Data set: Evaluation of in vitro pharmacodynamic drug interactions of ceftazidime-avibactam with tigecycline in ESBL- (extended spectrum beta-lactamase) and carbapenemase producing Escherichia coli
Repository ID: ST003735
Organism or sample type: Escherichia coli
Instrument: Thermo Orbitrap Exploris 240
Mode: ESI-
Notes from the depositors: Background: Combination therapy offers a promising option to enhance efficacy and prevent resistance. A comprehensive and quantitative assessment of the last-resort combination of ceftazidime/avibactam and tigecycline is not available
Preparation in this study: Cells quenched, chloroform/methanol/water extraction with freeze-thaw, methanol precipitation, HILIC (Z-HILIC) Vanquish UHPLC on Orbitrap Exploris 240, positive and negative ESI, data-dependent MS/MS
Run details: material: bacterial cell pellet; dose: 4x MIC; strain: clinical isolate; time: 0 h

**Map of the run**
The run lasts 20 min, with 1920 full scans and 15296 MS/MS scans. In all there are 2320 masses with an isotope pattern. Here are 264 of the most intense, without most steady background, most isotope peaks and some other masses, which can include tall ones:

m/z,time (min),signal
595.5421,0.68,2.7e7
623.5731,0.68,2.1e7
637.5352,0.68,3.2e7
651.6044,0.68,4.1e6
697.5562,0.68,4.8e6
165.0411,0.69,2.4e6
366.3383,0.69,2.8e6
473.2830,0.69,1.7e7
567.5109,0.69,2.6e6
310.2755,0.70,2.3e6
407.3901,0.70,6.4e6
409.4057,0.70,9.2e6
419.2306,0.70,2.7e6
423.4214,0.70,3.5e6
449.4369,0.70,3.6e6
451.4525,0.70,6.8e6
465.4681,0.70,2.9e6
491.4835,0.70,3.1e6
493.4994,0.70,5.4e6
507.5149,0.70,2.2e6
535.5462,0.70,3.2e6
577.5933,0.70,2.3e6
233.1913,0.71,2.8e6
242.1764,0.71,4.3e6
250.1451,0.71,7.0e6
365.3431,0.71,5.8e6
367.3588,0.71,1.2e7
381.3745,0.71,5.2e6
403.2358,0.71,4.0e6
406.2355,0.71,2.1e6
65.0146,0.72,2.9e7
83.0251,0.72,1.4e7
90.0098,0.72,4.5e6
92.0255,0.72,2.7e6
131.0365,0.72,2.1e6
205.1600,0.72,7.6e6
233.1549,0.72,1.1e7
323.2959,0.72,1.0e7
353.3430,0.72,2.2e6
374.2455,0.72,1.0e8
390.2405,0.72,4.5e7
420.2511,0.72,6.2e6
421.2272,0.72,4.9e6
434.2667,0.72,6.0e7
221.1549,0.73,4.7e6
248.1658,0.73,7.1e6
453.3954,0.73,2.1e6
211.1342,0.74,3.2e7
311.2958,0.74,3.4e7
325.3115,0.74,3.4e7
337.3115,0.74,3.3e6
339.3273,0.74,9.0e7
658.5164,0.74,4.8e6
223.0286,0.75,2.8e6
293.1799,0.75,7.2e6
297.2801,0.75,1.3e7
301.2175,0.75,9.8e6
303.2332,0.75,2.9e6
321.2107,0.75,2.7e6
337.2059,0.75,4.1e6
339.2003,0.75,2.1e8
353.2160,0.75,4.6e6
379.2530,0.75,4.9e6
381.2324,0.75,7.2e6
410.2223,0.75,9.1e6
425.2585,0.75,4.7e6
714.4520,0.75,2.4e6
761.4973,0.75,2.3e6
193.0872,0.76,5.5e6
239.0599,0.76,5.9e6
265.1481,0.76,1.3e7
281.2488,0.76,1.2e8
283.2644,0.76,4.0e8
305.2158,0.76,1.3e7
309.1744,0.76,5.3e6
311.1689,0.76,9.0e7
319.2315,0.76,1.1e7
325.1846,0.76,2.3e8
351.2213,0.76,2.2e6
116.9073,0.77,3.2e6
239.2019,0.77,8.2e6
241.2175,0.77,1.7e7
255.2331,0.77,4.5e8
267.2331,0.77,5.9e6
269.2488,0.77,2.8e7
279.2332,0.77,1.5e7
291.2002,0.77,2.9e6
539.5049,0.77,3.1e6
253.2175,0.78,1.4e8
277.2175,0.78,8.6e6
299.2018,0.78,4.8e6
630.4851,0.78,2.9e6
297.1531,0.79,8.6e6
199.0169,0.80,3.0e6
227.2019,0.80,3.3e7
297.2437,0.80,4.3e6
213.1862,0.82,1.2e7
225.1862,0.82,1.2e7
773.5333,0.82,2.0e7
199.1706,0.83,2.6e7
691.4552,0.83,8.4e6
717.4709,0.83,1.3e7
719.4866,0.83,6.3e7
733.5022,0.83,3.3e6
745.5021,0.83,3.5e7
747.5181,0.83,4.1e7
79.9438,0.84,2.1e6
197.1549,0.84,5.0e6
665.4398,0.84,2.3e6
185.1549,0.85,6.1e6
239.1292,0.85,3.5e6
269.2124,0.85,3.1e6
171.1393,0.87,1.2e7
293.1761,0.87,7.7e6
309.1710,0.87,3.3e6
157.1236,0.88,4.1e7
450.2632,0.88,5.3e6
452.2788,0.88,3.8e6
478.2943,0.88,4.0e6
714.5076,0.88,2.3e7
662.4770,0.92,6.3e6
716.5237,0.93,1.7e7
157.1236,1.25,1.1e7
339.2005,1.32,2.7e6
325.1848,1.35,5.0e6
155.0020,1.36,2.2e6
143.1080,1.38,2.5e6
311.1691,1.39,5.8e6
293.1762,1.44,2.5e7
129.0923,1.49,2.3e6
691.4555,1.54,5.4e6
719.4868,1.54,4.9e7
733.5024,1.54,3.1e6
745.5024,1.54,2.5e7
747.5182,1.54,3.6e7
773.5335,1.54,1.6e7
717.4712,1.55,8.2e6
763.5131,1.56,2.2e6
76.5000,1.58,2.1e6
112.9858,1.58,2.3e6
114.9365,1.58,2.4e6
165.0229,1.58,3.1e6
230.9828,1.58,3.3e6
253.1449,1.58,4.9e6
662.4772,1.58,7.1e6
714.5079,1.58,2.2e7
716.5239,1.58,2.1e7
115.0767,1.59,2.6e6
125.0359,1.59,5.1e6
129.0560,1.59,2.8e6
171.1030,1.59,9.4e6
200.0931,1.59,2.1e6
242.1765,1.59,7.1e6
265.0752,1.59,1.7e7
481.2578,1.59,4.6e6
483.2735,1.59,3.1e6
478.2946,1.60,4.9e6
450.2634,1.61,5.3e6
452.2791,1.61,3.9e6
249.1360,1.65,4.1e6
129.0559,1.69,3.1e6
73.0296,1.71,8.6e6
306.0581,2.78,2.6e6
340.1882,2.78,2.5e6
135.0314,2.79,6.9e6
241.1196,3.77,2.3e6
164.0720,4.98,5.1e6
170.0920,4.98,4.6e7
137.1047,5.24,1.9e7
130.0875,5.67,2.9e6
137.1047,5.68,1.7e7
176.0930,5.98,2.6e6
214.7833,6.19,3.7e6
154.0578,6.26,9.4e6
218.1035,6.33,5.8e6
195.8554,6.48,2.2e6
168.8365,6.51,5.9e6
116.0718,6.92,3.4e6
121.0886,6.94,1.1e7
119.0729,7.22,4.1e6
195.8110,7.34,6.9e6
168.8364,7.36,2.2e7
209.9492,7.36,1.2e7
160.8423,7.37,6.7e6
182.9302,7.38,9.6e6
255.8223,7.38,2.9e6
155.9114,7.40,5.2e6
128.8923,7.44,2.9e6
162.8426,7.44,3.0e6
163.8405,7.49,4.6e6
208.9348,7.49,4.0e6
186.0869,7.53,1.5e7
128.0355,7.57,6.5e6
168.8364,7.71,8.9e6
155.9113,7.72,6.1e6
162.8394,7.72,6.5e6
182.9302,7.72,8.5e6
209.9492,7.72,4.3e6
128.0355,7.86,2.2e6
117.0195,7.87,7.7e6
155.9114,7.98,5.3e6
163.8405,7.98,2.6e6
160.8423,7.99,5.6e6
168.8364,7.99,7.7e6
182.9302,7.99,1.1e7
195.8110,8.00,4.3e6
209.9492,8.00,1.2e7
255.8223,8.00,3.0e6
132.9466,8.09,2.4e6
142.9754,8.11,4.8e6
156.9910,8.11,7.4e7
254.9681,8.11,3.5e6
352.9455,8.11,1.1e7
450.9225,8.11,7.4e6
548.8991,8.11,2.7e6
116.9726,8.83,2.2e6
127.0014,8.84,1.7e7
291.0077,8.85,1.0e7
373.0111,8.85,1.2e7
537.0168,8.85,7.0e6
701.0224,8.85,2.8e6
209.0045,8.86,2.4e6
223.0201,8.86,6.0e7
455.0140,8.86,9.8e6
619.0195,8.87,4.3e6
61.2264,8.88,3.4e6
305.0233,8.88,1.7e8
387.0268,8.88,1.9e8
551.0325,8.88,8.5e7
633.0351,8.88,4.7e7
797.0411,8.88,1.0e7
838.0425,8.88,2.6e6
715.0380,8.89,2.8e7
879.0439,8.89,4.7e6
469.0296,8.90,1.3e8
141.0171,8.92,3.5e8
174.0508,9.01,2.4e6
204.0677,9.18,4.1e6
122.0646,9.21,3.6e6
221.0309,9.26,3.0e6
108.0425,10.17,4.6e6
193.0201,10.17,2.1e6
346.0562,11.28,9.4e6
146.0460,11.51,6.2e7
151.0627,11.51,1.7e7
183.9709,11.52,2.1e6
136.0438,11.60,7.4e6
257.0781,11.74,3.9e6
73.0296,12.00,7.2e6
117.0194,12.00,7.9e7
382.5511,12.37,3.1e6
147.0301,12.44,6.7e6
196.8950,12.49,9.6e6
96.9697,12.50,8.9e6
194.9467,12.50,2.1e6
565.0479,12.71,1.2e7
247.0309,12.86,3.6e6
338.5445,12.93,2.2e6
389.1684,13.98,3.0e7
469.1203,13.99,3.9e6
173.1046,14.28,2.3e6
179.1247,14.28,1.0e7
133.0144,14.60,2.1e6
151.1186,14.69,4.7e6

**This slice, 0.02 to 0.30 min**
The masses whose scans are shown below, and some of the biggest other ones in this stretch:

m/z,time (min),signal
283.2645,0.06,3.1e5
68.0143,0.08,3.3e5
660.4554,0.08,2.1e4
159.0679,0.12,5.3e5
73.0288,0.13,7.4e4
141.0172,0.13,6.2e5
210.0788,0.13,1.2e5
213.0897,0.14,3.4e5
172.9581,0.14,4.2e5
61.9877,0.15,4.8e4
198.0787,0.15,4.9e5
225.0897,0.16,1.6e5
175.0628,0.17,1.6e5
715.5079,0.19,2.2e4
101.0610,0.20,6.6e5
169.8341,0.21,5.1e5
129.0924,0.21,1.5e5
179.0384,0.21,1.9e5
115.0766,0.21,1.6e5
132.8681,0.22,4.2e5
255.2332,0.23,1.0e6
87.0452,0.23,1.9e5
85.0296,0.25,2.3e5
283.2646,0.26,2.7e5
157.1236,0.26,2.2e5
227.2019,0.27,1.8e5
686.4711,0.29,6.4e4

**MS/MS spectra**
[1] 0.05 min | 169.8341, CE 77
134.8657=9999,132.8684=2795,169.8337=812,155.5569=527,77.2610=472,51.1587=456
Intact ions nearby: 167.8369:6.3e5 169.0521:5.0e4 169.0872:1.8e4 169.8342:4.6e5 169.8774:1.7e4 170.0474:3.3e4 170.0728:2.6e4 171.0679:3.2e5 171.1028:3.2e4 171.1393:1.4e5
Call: Likely inorganic or metal-containing ion. This scan alone may not settle the call.

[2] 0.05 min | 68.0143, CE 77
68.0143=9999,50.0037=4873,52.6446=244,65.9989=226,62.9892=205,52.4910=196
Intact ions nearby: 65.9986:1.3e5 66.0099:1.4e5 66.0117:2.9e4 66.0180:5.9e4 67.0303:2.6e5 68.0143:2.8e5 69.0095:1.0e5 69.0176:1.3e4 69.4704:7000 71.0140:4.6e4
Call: Likely formula C3H3NO ([M-H]-, ion C3H2NO-).
Peaks: 68.0143: C3H2NO- (precursor) | 50.0037: C3N- loss of H2O
Structure candidates for C3H3NO [M-H]-, most likely first: Propiolamide, C#CC(N)=O: 21% | 2-aminocycloprop-2-en-1-one, Nc1cc1=O: 21% | 3-iminoprop-2-enal, N=C=CC=O: 6% | not listed: 52%

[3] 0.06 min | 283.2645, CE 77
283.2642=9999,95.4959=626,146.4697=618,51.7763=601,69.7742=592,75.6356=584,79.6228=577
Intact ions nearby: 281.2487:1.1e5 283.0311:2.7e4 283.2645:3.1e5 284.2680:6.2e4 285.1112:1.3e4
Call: Composition C18H35O2-; not identified further. This scan alone may not settle the call.

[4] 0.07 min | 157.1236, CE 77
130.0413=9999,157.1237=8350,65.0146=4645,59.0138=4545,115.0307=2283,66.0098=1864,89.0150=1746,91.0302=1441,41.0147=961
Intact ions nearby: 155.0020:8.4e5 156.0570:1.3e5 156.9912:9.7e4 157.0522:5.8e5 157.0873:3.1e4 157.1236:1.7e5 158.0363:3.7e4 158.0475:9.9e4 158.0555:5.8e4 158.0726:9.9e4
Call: Likely formula C9H18O2 ([M-H]-, ion C9H17O2-). The spectrum may be mixed.

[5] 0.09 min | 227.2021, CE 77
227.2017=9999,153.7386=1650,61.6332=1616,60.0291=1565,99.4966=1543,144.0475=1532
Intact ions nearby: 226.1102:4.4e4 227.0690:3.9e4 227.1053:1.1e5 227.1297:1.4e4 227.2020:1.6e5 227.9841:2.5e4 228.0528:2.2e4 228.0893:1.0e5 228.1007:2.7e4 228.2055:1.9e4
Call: Best ion formula, uncertain: C14H27O2-. This scan alone may not settle the call. The spectrum may be mixed.

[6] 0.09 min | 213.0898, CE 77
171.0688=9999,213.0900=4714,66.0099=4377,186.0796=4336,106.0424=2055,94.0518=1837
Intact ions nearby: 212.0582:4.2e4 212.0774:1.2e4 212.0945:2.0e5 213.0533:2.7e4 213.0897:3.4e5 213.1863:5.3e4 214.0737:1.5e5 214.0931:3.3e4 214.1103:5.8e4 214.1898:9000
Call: Composition C10H9N6-; not identified further. This scan alone may not settle the call.
Peaks: 213.0900: C10H9N6- (precursor) | 186.0796: C9H8N5- loss of HCN | 171.0688: C9H7N4- loss of CH2N2

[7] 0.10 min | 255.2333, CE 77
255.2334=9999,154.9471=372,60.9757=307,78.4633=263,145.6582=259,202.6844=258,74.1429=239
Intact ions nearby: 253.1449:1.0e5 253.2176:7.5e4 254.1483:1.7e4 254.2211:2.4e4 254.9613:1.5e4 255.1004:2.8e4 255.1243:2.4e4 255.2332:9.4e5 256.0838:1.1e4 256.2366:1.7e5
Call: Composition C16H31O2-; not identified further. This scan alone may not settle the call.

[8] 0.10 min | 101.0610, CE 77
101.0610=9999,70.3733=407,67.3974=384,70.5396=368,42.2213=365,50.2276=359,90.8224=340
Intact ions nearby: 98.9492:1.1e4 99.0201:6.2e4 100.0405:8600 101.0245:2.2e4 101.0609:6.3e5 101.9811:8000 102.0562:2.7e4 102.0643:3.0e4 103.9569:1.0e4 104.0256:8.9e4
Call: Composition C5H9O2-; not identified further. This scan alone may not settle the call.

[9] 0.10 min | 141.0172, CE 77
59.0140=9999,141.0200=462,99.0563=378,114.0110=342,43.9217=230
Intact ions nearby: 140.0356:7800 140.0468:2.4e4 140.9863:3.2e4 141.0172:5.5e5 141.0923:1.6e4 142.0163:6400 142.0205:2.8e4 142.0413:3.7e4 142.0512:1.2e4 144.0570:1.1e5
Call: Best ion formula, uncertain: C4H6NaO4-. Another ion of the same compound would help confirm this.
Peaks: 59.0140: C2H3O2- loss of C2H3NaO2

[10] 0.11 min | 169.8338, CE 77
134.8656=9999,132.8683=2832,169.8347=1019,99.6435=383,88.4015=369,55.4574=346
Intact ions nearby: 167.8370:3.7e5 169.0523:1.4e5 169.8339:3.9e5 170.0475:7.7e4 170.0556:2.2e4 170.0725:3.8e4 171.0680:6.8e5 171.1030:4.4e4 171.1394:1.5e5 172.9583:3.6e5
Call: Likely inorganic or metal-containing ion. This scan alone may not settle the call.

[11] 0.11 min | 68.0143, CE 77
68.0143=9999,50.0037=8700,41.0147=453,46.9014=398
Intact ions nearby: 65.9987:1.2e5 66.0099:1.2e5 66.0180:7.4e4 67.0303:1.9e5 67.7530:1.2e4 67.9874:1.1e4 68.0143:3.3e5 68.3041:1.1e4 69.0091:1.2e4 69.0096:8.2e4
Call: Likely formula C3H3NO ([M-H]-, ion C3H2NO-).
Peaks: 68.0143: C3H2NO- (precursor) | 50.0037: C3N- loss of H2O
Structure candidates for C3H3NO [M-H]-, most likely first: 2-aminocycloprop-2-en-1-one, Nc1cc1=O: 7% | Propiolamide, C#CC(N)=O: 6% | 2-hydroxyprop-2-enenitrile, C=C(O)C#N: 4% | not listed: 83%

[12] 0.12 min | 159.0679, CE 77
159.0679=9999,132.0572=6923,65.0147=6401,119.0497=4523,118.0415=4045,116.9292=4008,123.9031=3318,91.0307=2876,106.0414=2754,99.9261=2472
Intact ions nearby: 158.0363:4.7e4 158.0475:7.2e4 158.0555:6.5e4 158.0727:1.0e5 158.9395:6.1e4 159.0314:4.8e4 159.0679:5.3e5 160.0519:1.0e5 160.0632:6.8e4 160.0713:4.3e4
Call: Likely formula C8H8N4 ([M-H]-, ion C8H7N4-).
Peaks: 159.0679: C8H7N4- (precursor) | 132.0572: C7H6N3- loss of HCN | 119.0497: C6H5N3-• | 118.0415: C6H4N3- loss of C2H3N | 106.0414: C5H4N3- loss of C3H3N | 91.0307: C5H3N2- loss of C3H4N2 | 65.0147: C3HN2- loss of C5H6N2

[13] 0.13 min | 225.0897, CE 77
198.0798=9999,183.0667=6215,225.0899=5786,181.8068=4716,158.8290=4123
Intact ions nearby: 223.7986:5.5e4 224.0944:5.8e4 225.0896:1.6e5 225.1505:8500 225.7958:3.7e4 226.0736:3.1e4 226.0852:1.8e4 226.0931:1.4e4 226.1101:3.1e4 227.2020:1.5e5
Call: Best ion formula, uncertain: C11H9N6-. This scan alone may not settle the call.

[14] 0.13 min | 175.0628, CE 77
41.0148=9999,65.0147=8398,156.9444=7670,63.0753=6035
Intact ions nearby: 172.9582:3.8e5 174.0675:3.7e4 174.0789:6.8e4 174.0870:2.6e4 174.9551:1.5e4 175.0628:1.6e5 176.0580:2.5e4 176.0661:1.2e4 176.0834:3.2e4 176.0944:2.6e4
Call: Best ion formula, uncertain: C8H7N4O-.
Peaks: 65.0147: C3HN2-

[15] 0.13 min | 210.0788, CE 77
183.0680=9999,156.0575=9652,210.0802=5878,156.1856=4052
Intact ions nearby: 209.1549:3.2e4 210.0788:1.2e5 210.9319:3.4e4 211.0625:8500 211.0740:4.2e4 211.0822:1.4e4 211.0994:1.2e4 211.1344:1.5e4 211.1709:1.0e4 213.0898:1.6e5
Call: Likely formula C11H9N5 ([M-H]-, ion C11H8N5-).
Peaks: 210.0802: C11H8N5- (precursor) | 183.0680: C10H7N4- loss of HCN | 156.0575: C9H6N3- loss of C2H2N2

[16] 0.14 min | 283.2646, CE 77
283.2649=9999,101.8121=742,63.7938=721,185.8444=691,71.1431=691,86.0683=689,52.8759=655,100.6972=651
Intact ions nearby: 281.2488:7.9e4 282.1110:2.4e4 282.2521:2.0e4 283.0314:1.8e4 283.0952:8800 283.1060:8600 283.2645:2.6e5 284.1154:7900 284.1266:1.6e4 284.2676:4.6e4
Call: Composition C18H35O2-; not identified further. This scan alone may not settle the call.

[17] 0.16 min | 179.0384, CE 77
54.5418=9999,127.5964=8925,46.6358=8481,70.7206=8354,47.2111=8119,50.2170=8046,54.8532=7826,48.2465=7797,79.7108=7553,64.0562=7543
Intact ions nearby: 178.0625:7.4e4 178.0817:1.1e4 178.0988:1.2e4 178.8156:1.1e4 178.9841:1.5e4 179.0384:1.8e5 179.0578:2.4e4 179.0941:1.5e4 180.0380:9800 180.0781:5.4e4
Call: Best ion formula, uncertain: C6H11O4S-. This scan alone may not settle the call. Much of the strong signal is not assigned to this ion.

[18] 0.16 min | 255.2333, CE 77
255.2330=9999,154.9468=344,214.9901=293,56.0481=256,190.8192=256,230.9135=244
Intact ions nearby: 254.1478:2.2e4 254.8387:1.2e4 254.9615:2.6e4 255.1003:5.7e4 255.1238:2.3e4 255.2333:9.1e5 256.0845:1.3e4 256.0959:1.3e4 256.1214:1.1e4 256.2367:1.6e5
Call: Composition C16H31O2-; not identified further.

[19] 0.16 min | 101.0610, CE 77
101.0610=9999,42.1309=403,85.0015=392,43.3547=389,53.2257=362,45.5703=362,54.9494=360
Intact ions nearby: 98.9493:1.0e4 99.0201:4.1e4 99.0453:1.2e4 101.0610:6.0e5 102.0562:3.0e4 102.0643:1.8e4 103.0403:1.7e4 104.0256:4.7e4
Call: Composition C5H9O2-; not identified further. This scan alone may not settle the call.

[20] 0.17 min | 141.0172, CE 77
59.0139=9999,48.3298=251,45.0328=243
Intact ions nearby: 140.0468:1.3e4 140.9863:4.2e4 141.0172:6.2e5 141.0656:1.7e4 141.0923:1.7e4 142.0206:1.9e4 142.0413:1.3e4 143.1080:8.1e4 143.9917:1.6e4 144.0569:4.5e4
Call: Best ion formula, uncertain: C4H6NaO4-. Another ion of the same compound would help confirm this.
Peaks: 59.0139: C2H3O2- loss of C2H3NaO2

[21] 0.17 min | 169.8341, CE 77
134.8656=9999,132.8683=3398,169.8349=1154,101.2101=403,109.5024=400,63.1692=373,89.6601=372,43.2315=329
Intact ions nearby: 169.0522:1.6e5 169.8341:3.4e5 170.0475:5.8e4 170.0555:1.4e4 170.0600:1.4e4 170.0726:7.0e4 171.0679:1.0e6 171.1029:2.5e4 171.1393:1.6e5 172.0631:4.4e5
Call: Likely inorganic or metal-containing ion. This scan alone may not settle the call.

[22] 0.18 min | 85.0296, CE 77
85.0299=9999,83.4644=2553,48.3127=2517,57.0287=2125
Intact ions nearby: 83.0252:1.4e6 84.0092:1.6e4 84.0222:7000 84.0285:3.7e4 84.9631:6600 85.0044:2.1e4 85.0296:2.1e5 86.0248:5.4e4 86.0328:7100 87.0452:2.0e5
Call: Composition C4H5O2-; not identified further. This scan alone may not settle the call.

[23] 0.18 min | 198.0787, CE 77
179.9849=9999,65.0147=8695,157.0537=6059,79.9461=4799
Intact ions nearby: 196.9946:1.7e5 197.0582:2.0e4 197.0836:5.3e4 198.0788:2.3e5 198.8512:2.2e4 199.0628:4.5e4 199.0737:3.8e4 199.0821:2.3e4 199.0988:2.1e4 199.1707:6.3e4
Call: Composition C10H8N5-; not identified further. This scan alone may not settle the call. Much of the strong signal is not assigned to this ion.

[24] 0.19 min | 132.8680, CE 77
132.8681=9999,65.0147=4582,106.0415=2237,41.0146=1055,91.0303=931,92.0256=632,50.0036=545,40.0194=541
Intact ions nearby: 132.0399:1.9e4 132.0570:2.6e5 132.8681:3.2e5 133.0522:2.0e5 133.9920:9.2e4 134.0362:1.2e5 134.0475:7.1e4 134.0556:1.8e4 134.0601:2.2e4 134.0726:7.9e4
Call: No formula scored well. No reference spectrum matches.

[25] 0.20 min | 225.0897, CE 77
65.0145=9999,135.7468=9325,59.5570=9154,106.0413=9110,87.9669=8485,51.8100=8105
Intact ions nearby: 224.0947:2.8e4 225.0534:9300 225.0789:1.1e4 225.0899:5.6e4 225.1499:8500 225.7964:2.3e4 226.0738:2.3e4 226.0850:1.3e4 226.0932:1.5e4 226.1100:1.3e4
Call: Best ion formula, uncertain: C11H9N6-. Much of the strong signal is not assigned to this ion.

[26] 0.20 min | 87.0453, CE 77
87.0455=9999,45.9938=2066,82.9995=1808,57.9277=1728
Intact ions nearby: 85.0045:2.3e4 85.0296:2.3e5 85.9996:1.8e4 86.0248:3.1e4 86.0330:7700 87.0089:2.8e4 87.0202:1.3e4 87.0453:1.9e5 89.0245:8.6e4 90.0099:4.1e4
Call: Best ion formula, uncertain: C4H7O2-.

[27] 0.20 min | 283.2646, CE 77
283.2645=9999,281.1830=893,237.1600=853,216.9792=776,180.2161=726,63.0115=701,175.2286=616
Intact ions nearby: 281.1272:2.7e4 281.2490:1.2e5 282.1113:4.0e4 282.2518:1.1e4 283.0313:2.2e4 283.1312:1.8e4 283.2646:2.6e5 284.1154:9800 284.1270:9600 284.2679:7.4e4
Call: Best ion formula, uncertain: C18H35O2-.

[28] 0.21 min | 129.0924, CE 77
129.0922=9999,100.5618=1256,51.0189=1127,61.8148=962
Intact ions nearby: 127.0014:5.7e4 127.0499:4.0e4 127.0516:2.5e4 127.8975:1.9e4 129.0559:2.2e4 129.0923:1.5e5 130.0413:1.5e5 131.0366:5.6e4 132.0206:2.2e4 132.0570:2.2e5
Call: Composition C7H13O2-; not identified further. This scan alone may not settle the call.

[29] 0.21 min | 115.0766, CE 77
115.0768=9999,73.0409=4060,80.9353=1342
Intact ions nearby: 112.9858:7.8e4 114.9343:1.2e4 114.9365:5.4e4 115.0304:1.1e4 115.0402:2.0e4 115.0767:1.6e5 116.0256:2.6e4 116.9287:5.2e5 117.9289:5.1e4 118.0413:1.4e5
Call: Composition C6H11O2-; not identified further. This scan alone may not settle the call.

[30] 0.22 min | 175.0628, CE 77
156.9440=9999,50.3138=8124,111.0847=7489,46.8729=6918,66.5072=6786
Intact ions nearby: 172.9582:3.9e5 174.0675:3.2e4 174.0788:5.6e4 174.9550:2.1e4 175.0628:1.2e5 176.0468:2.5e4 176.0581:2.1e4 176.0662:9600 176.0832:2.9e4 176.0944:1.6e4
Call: Best ion formula, uncertain: C8H7N4O-. This scan alone may not settle the call. Much of the strong signal is not assigned to this ion.

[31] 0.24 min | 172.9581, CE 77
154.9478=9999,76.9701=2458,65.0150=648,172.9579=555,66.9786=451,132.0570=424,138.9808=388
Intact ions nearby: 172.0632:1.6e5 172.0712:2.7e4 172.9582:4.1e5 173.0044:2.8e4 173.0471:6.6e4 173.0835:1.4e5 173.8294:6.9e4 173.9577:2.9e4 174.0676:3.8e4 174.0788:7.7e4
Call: Composition C2H5O5S2-; not identified further. This scan alone may not settle the call.
Peaks: 172.9579: C2H5O5S2- (precursor) | 154.9478: C2H3O4S2- loss of H2O | 76.9701: CHO2S- loss of CH4O3S

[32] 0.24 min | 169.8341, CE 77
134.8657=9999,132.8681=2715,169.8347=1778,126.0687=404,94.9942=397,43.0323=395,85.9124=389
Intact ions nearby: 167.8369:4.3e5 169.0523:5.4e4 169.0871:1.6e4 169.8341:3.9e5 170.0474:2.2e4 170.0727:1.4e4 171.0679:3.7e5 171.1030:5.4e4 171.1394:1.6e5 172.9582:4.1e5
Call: Likely inorganic or metal-containing ion.

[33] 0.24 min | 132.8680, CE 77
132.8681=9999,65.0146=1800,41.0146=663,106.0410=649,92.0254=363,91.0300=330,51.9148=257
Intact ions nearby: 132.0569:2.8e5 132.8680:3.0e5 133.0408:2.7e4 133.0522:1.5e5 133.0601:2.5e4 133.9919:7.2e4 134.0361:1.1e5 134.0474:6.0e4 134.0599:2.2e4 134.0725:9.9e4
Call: No formula scored well. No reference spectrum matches.

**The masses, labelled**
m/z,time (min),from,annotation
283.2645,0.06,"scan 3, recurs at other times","probably C18H35O2- (perhaps background, or a peak's tail)"
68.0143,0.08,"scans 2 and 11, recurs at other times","probably C3H3NO [M-H]- (perhaps background, or a peak's tail)"
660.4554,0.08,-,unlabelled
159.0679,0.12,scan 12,probably C8H8N4 [M-H]-
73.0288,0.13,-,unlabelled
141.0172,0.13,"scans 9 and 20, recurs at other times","tentatively C4H6NaO4- (perhaps background, or a peak's tail)"
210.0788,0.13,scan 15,probably C11H9N5 [M-H]-
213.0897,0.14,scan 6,probably C10H9N6-
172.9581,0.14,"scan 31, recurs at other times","probably C2H5O5S2- (perhaps background, or a peak's tail)"
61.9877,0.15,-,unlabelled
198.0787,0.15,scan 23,probably C10H8N5- (the spectrum may be mixed)
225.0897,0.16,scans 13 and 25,tentatively C11H9N6-
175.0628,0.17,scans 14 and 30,tentatively C8H7N4O-
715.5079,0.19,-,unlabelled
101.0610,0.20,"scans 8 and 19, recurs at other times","probably C5H9O2- (perhaps background, or a peak's tail)"
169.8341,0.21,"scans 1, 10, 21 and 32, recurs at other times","probably an inorganic or metal-containing ion (perhaps background, or a peak's tail)"
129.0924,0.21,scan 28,probably C7H13O2-
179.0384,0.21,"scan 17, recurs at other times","tentatively C6H11O4S- (the spectrum may be mixed) (perhaps background, or a peak's tail)"
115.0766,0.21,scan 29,probably C6H11O2-
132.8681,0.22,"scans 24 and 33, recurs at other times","unlabelled (perhaps background, or a peak's tail)"
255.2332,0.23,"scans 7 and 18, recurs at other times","probably C16H31O2- (perhaps background, or a peak's tail)"
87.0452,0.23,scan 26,tentatively C4H7O2-
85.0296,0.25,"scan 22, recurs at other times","probably C4H5O2- (perhaps background, or a peak's tail)"
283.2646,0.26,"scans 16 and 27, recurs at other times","probably C18H35O2- (perhaps background, or a peak's tail)"
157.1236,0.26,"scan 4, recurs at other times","probably C9H18O2 [M-H]- (the spectrum may be mixed) (perhaps background, or a peak's tail)"
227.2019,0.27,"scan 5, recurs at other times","tentatively C14H27O2- (the spectrum may be mixed) (perhaps background, or a peak's tail)"
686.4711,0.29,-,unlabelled